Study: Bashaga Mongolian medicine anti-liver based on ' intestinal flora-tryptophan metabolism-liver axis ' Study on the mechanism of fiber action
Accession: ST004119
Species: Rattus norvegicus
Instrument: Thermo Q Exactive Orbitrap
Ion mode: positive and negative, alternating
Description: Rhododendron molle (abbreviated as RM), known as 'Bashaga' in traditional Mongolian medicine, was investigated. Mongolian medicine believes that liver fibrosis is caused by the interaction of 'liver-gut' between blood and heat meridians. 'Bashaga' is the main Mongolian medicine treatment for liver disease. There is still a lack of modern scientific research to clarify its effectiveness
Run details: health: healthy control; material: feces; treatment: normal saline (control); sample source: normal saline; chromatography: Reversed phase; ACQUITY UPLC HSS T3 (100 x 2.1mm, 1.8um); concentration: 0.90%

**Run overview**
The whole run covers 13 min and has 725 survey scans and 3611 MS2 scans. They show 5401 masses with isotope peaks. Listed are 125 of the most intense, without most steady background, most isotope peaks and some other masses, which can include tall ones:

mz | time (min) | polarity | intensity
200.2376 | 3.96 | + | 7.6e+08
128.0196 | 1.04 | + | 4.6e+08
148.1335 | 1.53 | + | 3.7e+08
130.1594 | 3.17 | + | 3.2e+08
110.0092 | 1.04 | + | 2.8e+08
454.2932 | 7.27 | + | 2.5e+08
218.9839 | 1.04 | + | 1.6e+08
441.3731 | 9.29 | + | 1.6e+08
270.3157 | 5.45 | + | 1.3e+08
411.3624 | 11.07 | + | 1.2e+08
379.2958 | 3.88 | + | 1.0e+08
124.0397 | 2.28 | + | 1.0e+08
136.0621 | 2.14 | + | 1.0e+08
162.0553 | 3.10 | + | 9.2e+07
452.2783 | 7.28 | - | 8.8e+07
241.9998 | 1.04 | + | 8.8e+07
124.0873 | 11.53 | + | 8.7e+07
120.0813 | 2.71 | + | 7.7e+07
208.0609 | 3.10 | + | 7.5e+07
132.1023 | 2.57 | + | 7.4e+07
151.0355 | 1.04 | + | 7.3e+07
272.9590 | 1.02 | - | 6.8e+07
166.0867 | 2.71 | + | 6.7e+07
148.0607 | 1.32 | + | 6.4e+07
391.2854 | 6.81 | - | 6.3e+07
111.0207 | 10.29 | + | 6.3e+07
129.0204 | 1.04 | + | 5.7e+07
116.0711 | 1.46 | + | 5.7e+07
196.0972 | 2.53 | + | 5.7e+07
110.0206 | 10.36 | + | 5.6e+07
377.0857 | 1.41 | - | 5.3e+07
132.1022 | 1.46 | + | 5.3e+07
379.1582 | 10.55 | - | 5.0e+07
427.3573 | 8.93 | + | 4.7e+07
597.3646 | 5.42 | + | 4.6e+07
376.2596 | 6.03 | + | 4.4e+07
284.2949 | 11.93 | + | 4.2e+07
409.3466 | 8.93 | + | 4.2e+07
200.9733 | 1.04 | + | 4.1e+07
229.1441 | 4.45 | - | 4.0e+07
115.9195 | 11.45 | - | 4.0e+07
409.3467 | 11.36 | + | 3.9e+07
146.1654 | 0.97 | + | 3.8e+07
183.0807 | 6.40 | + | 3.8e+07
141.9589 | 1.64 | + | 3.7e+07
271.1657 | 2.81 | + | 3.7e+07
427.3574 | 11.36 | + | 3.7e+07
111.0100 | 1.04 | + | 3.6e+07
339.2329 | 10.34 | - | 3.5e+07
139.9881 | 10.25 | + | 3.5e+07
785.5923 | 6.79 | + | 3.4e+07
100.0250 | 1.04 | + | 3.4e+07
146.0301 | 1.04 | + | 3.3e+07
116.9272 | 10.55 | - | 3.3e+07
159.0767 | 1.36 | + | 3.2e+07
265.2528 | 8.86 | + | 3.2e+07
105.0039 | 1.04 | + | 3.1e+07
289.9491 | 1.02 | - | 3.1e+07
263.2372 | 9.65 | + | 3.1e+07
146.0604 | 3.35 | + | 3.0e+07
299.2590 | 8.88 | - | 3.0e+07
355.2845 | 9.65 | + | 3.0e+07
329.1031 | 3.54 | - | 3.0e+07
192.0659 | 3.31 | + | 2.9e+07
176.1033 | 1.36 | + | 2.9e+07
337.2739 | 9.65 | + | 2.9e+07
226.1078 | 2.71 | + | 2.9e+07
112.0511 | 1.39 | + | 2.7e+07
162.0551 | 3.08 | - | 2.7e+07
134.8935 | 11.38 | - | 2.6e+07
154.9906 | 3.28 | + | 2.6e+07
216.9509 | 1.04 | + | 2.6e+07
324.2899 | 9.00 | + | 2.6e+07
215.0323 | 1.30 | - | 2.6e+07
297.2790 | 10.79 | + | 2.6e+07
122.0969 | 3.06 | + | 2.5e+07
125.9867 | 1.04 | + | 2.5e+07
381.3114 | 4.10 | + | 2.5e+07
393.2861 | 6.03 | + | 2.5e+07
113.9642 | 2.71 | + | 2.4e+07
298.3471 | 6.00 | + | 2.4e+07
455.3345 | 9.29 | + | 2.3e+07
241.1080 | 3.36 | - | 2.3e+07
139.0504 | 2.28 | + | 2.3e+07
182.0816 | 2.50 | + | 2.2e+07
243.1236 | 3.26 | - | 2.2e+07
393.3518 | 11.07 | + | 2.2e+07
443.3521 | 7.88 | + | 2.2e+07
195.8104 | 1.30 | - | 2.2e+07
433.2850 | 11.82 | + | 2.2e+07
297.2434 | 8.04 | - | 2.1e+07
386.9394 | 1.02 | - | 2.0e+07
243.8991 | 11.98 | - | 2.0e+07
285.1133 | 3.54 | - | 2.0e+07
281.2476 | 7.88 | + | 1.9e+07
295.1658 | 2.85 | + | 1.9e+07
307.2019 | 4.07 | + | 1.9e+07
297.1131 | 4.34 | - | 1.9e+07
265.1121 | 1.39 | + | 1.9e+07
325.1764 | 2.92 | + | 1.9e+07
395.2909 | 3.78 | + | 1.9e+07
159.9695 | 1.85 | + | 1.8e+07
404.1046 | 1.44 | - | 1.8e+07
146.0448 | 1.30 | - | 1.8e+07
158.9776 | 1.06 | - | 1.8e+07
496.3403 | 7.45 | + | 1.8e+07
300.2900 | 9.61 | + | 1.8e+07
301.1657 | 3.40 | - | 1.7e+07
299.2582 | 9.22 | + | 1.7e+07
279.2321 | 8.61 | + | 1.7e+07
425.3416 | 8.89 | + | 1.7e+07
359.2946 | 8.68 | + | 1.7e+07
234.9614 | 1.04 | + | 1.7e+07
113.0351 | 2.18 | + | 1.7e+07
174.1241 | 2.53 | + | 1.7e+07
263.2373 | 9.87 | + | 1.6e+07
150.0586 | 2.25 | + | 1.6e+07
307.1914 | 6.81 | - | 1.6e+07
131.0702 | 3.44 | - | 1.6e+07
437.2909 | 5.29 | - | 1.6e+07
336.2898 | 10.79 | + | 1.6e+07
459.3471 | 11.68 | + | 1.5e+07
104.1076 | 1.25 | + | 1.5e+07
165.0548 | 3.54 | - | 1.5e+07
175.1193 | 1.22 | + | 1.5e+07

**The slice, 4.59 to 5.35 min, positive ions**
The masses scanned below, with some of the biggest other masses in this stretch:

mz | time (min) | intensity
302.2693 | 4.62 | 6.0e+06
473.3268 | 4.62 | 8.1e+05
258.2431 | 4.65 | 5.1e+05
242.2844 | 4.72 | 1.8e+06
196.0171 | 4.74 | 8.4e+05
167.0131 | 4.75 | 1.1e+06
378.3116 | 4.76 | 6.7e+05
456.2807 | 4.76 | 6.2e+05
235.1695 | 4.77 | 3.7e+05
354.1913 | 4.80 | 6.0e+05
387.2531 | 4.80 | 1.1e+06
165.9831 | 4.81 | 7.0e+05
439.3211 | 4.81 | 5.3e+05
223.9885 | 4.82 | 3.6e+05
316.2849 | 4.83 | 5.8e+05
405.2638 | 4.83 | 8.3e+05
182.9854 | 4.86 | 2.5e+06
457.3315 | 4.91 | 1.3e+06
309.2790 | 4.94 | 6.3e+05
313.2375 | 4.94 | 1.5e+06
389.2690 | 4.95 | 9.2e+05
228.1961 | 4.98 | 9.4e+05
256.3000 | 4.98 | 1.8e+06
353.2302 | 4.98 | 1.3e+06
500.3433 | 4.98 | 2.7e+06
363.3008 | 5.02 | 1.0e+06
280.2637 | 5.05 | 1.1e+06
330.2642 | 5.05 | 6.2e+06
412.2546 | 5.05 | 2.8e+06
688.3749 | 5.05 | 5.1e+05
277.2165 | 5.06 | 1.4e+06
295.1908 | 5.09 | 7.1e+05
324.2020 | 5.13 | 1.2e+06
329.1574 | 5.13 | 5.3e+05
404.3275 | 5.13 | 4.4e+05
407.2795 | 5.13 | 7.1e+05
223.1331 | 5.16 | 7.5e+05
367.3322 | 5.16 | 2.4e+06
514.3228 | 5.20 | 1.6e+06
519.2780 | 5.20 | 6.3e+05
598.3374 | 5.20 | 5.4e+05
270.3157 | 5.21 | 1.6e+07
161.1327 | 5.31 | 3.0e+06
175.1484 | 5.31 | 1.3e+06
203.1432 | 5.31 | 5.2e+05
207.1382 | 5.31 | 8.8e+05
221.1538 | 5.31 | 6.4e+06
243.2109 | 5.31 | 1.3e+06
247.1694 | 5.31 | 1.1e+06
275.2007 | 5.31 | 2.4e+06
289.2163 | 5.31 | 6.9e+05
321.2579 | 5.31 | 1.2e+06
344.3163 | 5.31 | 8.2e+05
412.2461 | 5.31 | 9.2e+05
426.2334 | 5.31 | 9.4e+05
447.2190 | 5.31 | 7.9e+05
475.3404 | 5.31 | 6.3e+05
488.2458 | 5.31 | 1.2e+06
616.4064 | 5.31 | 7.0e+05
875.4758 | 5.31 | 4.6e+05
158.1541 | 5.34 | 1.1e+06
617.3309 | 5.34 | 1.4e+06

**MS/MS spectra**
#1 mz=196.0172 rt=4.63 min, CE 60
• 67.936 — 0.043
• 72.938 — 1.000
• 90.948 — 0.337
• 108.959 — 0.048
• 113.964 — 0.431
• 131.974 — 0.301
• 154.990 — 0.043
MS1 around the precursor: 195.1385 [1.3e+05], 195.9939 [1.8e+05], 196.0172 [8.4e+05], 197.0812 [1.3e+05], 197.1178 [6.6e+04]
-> Likely inorganic or metal-containing ion. Confidence 0.80.

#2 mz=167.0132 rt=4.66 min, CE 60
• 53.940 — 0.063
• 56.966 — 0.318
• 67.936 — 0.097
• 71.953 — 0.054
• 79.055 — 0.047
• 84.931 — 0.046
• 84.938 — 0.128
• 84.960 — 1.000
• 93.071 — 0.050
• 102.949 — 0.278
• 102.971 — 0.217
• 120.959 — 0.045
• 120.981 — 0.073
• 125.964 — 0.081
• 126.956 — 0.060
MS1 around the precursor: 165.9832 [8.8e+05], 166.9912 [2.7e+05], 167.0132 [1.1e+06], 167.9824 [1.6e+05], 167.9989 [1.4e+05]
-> Likely inorganic or metal-containing ion. Confidence 0.65.

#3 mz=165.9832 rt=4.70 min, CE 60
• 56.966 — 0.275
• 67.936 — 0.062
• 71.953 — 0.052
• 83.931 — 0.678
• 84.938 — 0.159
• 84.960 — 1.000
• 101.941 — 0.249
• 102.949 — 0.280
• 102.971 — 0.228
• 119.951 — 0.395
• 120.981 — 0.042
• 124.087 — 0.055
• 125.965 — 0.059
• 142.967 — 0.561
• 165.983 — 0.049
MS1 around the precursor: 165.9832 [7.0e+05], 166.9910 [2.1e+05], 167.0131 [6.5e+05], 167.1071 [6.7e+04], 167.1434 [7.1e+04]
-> Likely inorganic or metal-containing ion. Confidence 0.80.

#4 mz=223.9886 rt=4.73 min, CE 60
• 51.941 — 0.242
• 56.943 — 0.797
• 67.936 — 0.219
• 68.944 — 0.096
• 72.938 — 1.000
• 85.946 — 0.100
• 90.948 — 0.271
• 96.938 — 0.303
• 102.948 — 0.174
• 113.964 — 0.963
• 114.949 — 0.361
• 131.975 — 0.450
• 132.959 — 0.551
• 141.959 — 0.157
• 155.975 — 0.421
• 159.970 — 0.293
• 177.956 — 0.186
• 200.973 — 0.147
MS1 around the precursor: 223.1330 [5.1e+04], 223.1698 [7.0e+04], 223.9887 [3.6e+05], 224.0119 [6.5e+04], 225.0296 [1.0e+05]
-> Likely inorganic or metal-containing ion. Confidence 0.80.

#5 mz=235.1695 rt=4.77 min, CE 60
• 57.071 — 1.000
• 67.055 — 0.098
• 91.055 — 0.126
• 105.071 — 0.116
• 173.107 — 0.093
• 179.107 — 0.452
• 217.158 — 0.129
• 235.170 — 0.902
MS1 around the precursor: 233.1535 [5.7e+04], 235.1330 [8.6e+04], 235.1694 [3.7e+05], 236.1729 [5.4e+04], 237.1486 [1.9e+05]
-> Tentatively 3,5-Ditert-butyl-4-hydroxybenzaldehyde, CC(C)(C)c1cc(C=O)cc(C(C)(C)C)c1O or a related isomer (C15H22O2, [M+H]+). Confidence 0.56.
Assigned peaks:
235.170: C15H23O2+ (precursor)
179.107: C11H15O2+ loss of C4H8
105.071: C8H9+ loss of C7H14O2
91.055: C7H7+ loss of C8H16O2
67.055: C5H7+ loss of C10H16O2
57.071: C4H9+ loss of C11H14O2
Chance of each structure for C15H22O2 [M+H]+:
3,5-Ditert-butyl-4-hydroxybenzaldehyde, CC(C)(C)c1cc(C=O)cc(C(C)(C)C)c1O 0.42
3,5-Di-tert-butylsalicylaldehyde, CC(C)(C)c1cc(C=O)c(O)c(C(C)(C)C)c1 0.06
not listed 0.52

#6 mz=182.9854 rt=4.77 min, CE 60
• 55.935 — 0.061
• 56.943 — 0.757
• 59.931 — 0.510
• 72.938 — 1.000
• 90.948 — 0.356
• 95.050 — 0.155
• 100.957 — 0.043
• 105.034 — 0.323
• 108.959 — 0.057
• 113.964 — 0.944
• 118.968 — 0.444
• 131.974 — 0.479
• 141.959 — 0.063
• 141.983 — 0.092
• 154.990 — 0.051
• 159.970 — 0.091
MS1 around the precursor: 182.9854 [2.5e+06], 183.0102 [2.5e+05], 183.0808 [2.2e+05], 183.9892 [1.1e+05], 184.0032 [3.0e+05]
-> Likely inorganic or metal-containing ion. Confidence 0.80.

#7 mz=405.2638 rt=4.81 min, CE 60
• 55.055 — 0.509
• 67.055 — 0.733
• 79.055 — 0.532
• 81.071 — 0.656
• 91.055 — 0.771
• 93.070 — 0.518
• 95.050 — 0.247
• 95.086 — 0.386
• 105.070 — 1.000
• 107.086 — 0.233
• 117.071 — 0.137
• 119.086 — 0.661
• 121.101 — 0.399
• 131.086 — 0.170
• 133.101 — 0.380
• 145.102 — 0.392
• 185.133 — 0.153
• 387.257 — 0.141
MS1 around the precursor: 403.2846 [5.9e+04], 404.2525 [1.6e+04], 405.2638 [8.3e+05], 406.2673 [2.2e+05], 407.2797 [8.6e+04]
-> C24H37O5+; most likely C24H36O5 as [M+H]+. No structure assigned. Confidence 0.82.
Assigned peaks:
387.257: C24H35O4+ loss of H2O
185.133: C14H17+
145.102: C11H13+
133.101: C10H13+
131.086: C10H11+
121.101: C9H13+
119.086: C9H11+
117.071: C9H9+
107.086: C8H11+
105.070: C8H9+
95.086: C7H11+
95.050: C6H7O+
93.070: C7H9+
91.055: C7H7+
81.071: C6H9+
79.055: C6H7+
67.055: C5H7+
55.055: C4H7+

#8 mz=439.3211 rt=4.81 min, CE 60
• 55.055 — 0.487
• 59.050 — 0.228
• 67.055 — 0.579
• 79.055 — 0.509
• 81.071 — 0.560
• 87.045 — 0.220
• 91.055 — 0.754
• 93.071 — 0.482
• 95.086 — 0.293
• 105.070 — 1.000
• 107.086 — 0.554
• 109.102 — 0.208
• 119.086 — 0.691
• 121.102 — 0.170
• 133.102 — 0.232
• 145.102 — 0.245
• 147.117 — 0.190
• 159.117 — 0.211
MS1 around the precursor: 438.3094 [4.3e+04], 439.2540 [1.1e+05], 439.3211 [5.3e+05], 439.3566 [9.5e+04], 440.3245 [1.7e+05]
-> Composition C29H43O3+; not identified further. Confidence 1.00.
Assigned peaks:
159.117: C12H15+
145.102: C11H13+
133.102: C10H13+
121.102: C9H13+
119.086: C9H11+
109.102: C8H13+
107.086: C8H11+
105.070: C8H9+
95.086: C7H11+
93.071: C7H9+
91.055: C7H7+
87.045: C4H7O2+
81.071: C6H9+
79.055: C6H7+
67.055: C5H7+
59.050: C3H7O+
55.055: C4H7+

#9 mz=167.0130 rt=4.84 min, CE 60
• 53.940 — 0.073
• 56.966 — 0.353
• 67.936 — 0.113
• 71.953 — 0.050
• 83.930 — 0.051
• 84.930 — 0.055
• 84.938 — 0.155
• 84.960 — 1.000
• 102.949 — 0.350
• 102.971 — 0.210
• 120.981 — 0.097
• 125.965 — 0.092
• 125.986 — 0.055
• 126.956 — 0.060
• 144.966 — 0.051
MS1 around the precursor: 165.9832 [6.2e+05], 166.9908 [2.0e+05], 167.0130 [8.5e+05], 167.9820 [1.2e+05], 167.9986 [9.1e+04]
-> Likely inorganic or metal-containing ion. Confidence 0.80.

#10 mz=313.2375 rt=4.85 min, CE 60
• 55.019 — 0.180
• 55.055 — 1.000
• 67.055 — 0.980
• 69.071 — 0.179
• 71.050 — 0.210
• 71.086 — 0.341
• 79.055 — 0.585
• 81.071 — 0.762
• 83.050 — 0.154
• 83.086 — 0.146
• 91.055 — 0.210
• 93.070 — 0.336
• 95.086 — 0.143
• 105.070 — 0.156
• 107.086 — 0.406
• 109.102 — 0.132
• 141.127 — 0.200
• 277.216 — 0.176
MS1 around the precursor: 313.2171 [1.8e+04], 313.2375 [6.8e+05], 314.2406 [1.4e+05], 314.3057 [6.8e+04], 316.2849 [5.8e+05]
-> Composition C18H33O4+; not identified further. Confidence 1.00.
Assigned peaks:
141.127: C9H17O+ loss of C9H16O3
109.102: C8H13+
107.086: C8H11+
105.070: C8H9+
95.086: C7H11+
93.070: C7H9+
91.055: C7H7+
83.086: C6H11+
83.050: C5H7O+
81.071: C6H9+
79.055: C6H7+
71.086: C5H11+
71.050: C4H7O+
69.071: C5H9+
67.055: C5H7+
55.055: C4H7+
55.019: C3H3O+

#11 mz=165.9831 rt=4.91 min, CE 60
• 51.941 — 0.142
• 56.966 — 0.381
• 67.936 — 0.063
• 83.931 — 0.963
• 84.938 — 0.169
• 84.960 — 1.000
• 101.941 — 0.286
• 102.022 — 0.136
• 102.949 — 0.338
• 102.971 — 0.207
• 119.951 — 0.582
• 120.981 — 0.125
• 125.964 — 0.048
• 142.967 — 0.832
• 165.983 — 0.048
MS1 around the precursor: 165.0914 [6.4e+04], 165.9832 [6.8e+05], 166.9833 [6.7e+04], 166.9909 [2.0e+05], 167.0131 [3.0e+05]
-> Likely inorganic or metal-containing ion. Confidence 0.80.

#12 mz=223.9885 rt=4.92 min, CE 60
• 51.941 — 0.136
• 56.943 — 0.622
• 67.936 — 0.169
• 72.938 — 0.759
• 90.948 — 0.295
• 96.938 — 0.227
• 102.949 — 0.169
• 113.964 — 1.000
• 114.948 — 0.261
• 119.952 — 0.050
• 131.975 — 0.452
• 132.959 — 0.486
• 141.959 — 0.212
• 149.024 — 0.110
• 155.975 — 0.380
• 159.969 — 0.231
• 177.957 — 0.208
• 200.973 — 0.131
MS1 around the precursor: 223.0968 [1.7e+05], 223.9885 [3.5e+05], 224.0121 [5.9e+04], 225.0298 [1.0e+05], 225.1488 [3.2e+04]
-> Likely inorganic or metal-containing ion. Confidence 0.80.

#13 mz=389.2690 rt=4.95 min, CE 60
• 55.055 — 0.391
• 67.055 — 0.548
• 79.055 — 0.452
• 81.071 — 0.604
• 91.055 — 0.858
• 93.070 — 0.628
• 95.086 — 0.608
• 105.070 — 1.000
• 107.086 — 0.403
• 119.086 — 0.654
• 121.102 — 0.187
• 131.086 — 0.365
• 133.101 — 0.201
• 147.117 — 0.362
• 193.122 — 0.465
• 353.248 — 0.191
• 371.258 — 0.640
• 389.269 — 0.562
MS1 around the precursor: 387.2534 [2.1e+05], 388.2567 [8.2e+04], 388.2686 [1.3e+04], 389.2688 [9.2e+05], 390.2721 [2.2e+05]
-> Composition C24H37O4+; not identified further. Confidence 0.99. Likely class: Steroids and steroid derivatives.
Assigned peaks:
389.269: C24H37O4+ (precursor)
147.117: C11H15+
133.101: C10H13+
131.086: C10H11+
121.102: C9H13+
119.086: C9H11+
107.086: C8H11+
105.070: C8H9+
95.086: C7H11+
93.070: C7H9+
91.055: C7H7+
81.071: C6H9+
79.055: C6H7+
67.055: C5H7+
55.055: C4H7+

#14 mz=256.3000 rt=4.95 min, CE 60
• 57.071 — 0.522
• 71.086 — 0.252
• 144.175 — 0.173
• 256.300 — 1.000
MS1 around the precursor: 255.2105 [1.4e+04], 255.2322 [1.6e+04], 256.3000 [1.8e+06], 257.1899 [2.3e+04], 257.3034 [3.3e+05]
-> Composition C17H38N+; not identified further. Confidence 1.00. Likely class: Organonitrogen compounds.
Assigned peaks:
256.300: C17H38N+ (precursor)
144.175: C9H22N+ loss of C8H16
71.086: C5H11+ loss of C12H27N
57.071: C4H9+ loss of C13H29N

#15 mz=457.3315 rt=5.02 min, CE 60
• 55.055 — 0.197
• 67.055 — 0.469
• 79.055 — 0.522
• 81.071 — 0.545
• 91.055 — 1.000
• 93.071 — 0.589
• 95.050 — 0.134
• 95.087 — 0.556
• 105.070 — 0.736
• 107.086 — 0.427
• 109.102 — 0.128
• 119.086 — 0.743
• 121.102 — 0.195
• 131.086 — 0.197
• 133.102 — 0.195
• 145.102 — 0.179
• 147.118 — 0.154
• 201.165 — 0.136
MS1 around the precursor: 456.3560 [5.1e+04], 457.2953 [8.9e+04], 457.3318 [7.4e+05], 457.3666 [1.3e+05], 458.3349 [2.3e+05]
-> Composition C29H45O4+; not identified further. Confidence 0.99.
Assigned peaks:
201.165: C15H21+
147.118: C11H15+
145.102: C11H13+
133.102: C10H13+
131.086: C10H11+
121.102: C9H13+
119.086: C9H11+
109.102: C8H13+
107.086: C8H11+
105.070: C8H9+
95.087: C7H11+
95.050: C6H7O+
93.071: C7H9+
91.055: C7H7+
81.071: C6H9+
79.055: C6H7+
67.055: C5H7+
55.055: C4H7+

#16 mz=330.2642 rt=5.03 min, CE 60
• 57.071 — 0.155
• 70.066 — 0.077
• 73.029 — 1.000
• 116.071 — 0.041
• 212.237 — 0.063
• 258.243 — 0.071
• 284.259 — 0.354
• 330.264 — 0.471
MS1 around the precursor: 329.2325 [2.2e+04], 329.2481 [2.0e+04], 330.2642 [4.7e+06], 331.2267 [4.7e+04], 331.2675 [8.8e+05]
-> Composition C18H36NO4+; not identified further. Confidence 0.96. Likely class: Carboxylic acids and derivatives.
Assigned peaks:
330.264: C18H36NO4+ (precursor)
116.071: C5H10NO2+
73.029: C3H5O2+
70.066: C4H8N+
57.071: C4H9+

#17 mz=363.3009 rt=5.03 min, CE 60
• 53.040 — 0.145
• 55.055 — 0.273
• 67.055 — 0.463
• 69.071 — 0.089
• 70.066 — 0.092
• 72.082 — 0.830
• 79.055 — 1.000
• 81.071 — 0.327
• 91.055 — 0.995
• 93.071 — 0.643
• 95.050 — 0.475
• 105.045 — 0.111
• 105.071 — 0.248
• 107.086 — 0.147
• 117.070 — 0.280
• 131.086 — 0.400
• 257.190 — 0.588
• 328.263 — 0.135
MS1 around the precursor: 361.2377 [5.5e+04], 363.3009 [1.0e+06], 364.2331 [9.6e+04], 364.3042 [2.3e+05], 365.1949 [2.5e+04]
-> Level 4: C22H38N2O2 | [M+H]+.
Assigned peaks:
131.086: C10H11+
117.070: C9H9+
107.086: C8H11+
105.071: C8H9+
105.045: C6H5N2+
95.050: C6H7O+
93.071: C7H9+
91.055: C7H7+
81.071: C6H9+
79.055: C6H7+
72.082: C4H10N+
70.066: C4H8N+
69.071: C5H9+
67.055: C5H7+
55.055: C4H7+
53.040: C4H5+

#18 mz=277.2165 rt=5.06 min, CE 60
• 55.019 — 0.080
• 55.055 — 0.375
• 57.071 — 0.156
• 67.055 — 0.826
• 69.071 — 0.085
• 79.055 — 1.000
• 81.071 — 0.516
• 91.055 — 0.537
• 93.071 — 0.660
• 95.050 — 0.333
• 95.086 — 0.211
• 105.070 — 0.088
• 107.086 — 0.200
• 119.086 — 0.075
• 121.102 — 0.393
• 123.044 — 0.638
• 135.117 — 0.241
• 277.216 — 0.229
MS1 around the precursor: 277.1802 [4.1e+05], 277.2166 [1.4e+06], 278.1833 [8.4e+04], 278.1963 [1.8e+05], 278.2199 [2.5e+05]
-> Composition C18H29O2+; not identified further. Confidence 1.00. Likely class: Fatty Acyls.
Assigned peaks:
277.216: C18H29O2+ (precursor)
135.117: C10H15+ loss of C8H14O2
123.044: C7H7O2+ loss of C11H22
121.102: C9H13+ loss of C9H16O2
119.086: C9H11+ loss of C9H18O2
107.086: C8H11+ loss of C10H18O2
105.070: C8H9+ loss of C10H20O2
95.086: C7H11+ loss of C11H18O2
95.050: C6H7O+ loss of C12H22O
93.071: C7H9+ loss of C11H20O2
91.055: C7H7+ loss of C11H22O2
81.071: C6H9+ loss of C12H20O2
79.055: C6H7+ loss of C12H22O2
69.071: C5H9+
67.055: C5H7+
57.071: C4H9+
55.055: C4H7+
55.019: C3H3O+

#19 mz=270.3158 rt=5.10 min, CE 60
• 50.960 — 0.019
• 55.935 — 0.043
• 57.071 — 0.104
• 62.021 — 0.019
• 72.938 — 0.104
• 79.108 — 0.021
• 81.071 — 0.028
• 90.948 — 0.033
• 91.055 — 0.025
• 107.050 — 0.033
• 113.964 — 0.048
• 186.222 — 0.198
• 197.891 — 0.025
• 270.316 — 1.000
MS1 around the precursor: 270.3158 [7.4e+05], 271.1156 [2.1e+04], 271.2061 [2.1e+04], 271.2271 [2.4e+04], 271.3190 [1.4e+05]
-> Composition C18H40N+; not identified further.

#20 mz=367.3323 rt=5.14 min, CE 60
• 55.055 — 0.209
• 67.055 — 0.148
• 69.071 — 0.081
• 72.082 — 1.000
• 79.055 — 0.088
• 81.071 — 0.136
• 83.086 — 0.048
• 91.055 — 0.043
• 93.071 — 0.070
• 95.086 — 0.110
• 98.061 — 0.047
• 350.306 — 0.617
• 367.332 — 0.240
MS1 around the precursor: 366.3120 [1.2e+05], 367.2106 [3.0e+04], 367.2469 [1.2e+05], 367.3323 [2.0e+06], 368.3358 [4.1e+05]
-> C22H43N2O2+; most likely C22H42N2O2 as [M+H]+. No structure assigned. Confidence 0.93.
Assigned peaks:
367.332: C22H43N2O2+ (precursor)
98.061: C5H8NO+
95.086: C7H11+
93.071: C7H9+
91.055: C7H7+
83.086: C6H11+
81.071: C6H9+
79.055: C6H7+
72.082: C4H10N+
69.071: C5H9+
67.055: C5H7+
55.055: C4H7+

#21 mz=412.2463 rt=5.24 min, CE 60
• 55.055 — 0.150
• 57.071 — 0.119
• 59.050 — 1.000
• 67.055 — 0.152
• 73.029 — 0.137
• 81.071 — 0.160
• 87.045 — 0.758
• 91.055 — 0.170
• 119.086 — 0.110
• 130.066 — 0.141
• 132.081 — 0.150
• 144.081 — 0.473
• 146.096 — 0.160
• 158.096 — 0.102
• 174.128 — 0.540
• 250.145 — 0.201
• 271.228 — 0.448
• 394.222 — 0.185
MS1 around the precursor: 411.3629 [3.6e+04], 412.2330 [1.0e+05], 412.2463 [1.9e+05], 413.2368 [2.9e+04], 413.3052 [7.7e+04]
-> LPE 13:0, C18H38NO7P, [M+H]+; lysophosphatidylethanolamine by its class-specific fragments.
Assigned peaks:
271.228: C16H31O3+ loss of C2H8NO4P
174.128: C12H16N+
146.096: C10H12N+
144.081: C10H10N+
132.081: C9H10N+
130.066: C9H8N+
119.086: C9H11+
91.055: C7H7+
87.045: C4H7O2+
81.071: C6H9+
73.029: C3H5O2+
67.055: C5H7+
59.050: C3H7O+
57.071: C4H9+
55.055: C4H7+

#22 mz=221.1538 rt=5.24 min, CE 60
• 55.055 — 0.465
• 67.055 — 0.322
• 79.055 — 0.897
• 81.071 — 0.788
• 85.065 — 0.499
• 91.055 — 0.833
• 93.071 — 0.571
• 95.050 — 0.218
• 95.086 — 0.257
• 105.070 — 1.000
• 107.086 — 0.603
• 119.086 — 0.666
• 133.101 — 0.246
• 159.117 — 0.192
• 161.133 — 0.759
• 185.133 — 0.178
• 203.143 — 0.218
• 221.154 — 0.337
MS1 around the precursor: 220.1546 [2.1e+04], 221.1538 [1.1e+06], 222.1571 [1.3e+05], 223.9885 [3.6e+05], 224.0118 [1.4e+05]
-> Composition C14H21O2+; not identified further. Confidence 1.00.
Assigned peaks:
221.154: C14H21O2+ (precursor)
185.133: C14H17+ loss of 2 H2O
161.133: C12H17+ loss of C2H4O2
159.117: C12H15+ loss of C2H6O2
133.101: C10H13+ loss of C4H8O2
119.086: C9H11+ loss of C5H10O2
107.086: C8H11+ loss of C6H10O2
105.070: C8H9+ loss of C6H12O2
95.086: C7H11+ loss of C7H10O2
95.050: C6H7O+ loss of C8H14O
93.071: C7H9+ loss of C7H12O2
91.055: C7H7+ loss of C7H14O2
85.065: C5H9O+ loss of C9H12O
81.071: C6H9+ loss of C8H12O2
79.055: C6H7+ loss of C8H14O2
67.055: C5H7+ loss of C9H14O2
55.055: C4H7+ loss of C10H14O2

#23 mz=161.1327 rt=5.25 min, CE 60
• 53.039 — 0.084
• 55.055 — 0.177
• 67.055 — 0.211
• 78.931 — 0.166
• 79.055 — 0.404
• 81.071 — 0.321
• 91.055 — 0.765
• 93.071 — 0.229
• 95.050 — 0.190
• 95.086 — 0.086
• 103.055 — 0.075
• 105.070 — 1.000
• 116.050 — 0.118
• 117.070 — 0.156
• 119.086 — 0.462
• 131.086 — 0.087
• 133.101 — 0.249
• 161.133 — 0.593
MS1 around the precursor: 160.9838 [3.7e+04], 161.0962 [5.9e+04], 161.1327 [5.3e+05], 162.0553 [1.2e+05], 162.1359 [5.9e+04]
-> Elutes with scan 22, which has this ion among its fragments, so it may be a piece broken off in the ion source. Going by this scan only: Composition C12H17+; not identified further. Confidence 1.00.
Assigned peaks:
161.133: C12H17+ (precursor)
133.101: C10H13+ loss of C2H4
131.086: C10H11+ loss of C2H6
119.086: C9H11+ loss of C3H6
117.070: C9H9+ loss of C3H8
105.070: C8H9+ loss of C4H8
103.055: C8H7+ loss of C4H10
95.086: C7H11+ loss of C5H6
93.071: C7H9+ loss of C5H8
91.055: C7H7+ loss of C5H10
81.071: C6H9+ loss of C6H8
79.055: C6H7+ loss of C6H10
67.055: C5H7+ loss of C7H10
55.055: C4H7+ loss of C8H10
53.039: C4H5+ loss of C8H12

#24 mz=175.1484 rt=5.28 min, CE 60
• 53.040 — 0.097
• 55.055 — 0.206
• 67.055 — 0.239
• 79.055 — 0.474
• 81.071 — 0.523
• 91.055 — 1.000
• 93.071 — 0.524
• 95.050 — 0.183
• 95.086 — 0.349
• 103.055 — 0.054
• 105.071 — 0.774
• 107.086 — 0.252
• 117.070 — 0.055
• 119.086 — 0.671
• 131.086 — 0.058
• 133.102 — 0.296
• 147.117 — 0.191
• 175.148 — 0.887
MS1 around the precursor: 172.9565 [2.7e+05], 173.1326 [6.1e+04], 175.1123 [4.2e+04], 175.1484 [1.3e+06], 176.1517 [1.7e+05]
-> Composition C13H19+; not identified further. Confidence 1.00.
Assigned peaks:
175.148: C13H19+ (precursor)
147.117: C11H15+ loss of C2H4
133.102: C10H13+ loss of C3H6
131.086: C10H11+ loss of C3H8
119.086: C9H11+ loss of C4H8
117.070: C9H9+ loss of C4H10
107.086: C8H11+ loss of C5H8
105.071: C8H9+ loss of C5H10
103.055: C8H7+ loss of C5H12
95.086: C7H11+ loss of C6H8
93.071: C7H9+ loss of C6H10
91.055: C7H7+ loss of C6H12
81.071: C6H9+ loss of C7H10
79.055: C6H7+ loss of C7H12
67.055: C5H7+ loss of C8H12
55.055: C4H7+ loss of C9H12
53.040: C4H5+ loss of C9H14

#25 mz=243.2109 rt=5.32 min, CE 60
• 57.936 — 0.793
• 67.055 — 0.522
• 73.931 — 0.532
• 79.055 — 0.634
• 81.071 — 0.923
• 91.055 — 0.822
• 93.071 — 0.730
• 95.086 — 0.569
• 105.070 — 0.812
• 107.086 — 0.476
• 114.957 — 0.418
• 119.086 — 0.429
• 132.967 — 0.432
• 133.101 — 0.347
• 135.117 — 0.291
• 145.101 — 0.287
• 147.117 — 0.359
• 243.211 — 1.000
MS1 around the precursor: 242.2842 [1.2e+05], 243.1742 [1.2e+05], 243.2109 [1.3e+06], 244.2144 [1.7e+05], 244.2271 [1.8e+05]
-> Formula candidates: C18H27+ 0.86. Under C18H27+: fragments: 147.117 C11H15+, 145.101 C11H13+, 135.117 C10H15+, 133.101 C10H13+, 119.086 C9H11+, 107.086 C8H11+, 105.070 C8H9+, 95.086 C7H11+, 93.071 C7H9+, 91.055 C7H7+, 81.071 C6H9+, 79.055 C6H7+, 67.055 C5H7+. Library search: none.

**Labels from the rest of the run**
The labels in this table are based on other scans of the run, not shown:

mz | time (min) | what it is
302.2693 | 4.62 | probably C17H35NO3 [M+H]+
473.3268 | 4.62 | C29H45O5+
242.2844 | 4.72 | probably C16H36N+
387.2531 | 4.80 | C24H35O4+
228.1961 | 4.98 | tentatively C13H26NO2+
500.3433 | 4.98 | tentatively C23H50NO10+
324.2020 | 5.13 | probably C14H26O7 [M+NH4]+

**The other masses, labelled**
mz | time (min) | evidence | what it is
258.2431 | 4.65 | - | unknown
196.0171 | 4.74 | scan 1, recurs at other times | probably an inorganic or metal-containing ion (perhaps background, or a peak's tail)
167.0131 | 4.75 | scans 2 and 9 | probably an inorganic or metal-containing ion
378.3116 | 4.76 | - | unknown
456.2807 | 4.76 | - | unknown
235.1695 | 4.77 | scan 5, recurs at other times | tentatively 3,5-Ditert-butyl-4-hydroxybenzaldehyde or an isomer, C15H22O2 [M+H]+, usually a lab contaminant (perhaps background, or a peak's tail)
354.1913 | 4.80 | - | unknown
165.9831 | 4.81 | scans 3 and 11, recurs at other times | probably an inorganic or metal-containing ion (perhaps background, or a peak's tail)
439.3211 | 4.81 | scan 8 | C29H43O3+
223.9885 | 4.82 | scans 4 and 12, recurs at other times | probably an inorganic or metal-containing ion (perhaps background, or a peak's tail)
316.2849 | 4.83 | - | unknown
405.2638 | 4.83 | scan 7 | probably C24H36O5 [M+H]+
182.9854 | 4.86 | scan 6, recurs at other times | probably an inorganic or metal-containing ion (perhaps background, or a peak's tail)
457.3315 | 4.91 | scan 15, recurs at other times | C29H45O4+ (perhaps background, or a peak's tail)
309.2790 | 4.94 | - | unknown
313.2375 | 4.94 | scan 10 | C18H33O4+
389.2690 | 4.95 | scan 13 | C24H37O4+
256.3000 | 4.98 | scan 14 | C17H38N+
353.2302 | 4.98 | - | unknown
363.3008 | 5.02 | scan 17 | probably C22H38N2O2 [M+H]+
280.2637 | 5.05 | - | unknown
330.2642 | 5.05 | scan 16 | C18H36NO4+
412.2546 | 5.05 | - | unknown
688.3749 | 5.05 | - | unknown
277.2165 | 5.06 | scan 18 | C18H29O2+
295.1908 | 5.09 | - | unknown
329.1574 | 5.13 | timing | probably [M+Na]+ of the molecule that gives 324.2020 (C14H26O7)
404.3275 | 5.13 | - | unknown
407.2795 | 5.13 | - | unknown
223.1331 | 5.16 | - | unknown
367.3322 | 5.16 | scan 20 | probably C22H42N2O2 [M+H]+
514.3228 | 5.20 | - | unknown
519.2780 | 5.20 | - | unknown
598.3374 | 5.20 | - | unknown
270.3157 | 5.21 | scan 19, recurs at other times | probably C18H40N+ (perhaps background, or a peak's tail)
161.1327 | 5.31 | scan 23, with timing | C12H17+, probably an in-source fragment of the molecule that gives 221.1538 (C14H21O2+)
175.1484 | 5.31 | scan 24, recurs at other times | C13H19+ (perhaps background, or a peak's tail)
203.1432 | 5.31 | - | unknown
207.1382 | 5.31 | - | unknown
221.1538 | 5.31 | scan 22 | C14H21O2+
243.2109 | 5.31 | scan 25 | unknown
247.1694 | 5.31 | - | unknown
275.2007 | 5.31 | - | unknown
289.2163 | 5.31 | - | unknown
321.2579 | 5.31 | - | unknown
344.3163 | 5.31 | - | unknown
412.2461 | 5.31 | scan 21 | LPE 13:0, C18H38NO7P [M+H]+
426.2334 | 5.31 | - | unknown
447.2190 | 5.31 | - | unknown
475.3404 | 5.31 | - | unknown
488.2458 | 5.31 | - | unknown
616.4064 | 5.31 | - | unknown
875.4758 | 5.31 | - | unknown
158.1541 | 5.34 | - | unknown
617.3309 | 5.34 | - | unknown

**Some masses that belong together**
- At 5.13 min, 2 masses probably come from one molecule, C14H26O7: 324.2020 [M+NH4]+ and 329.1574 [M+Na]+.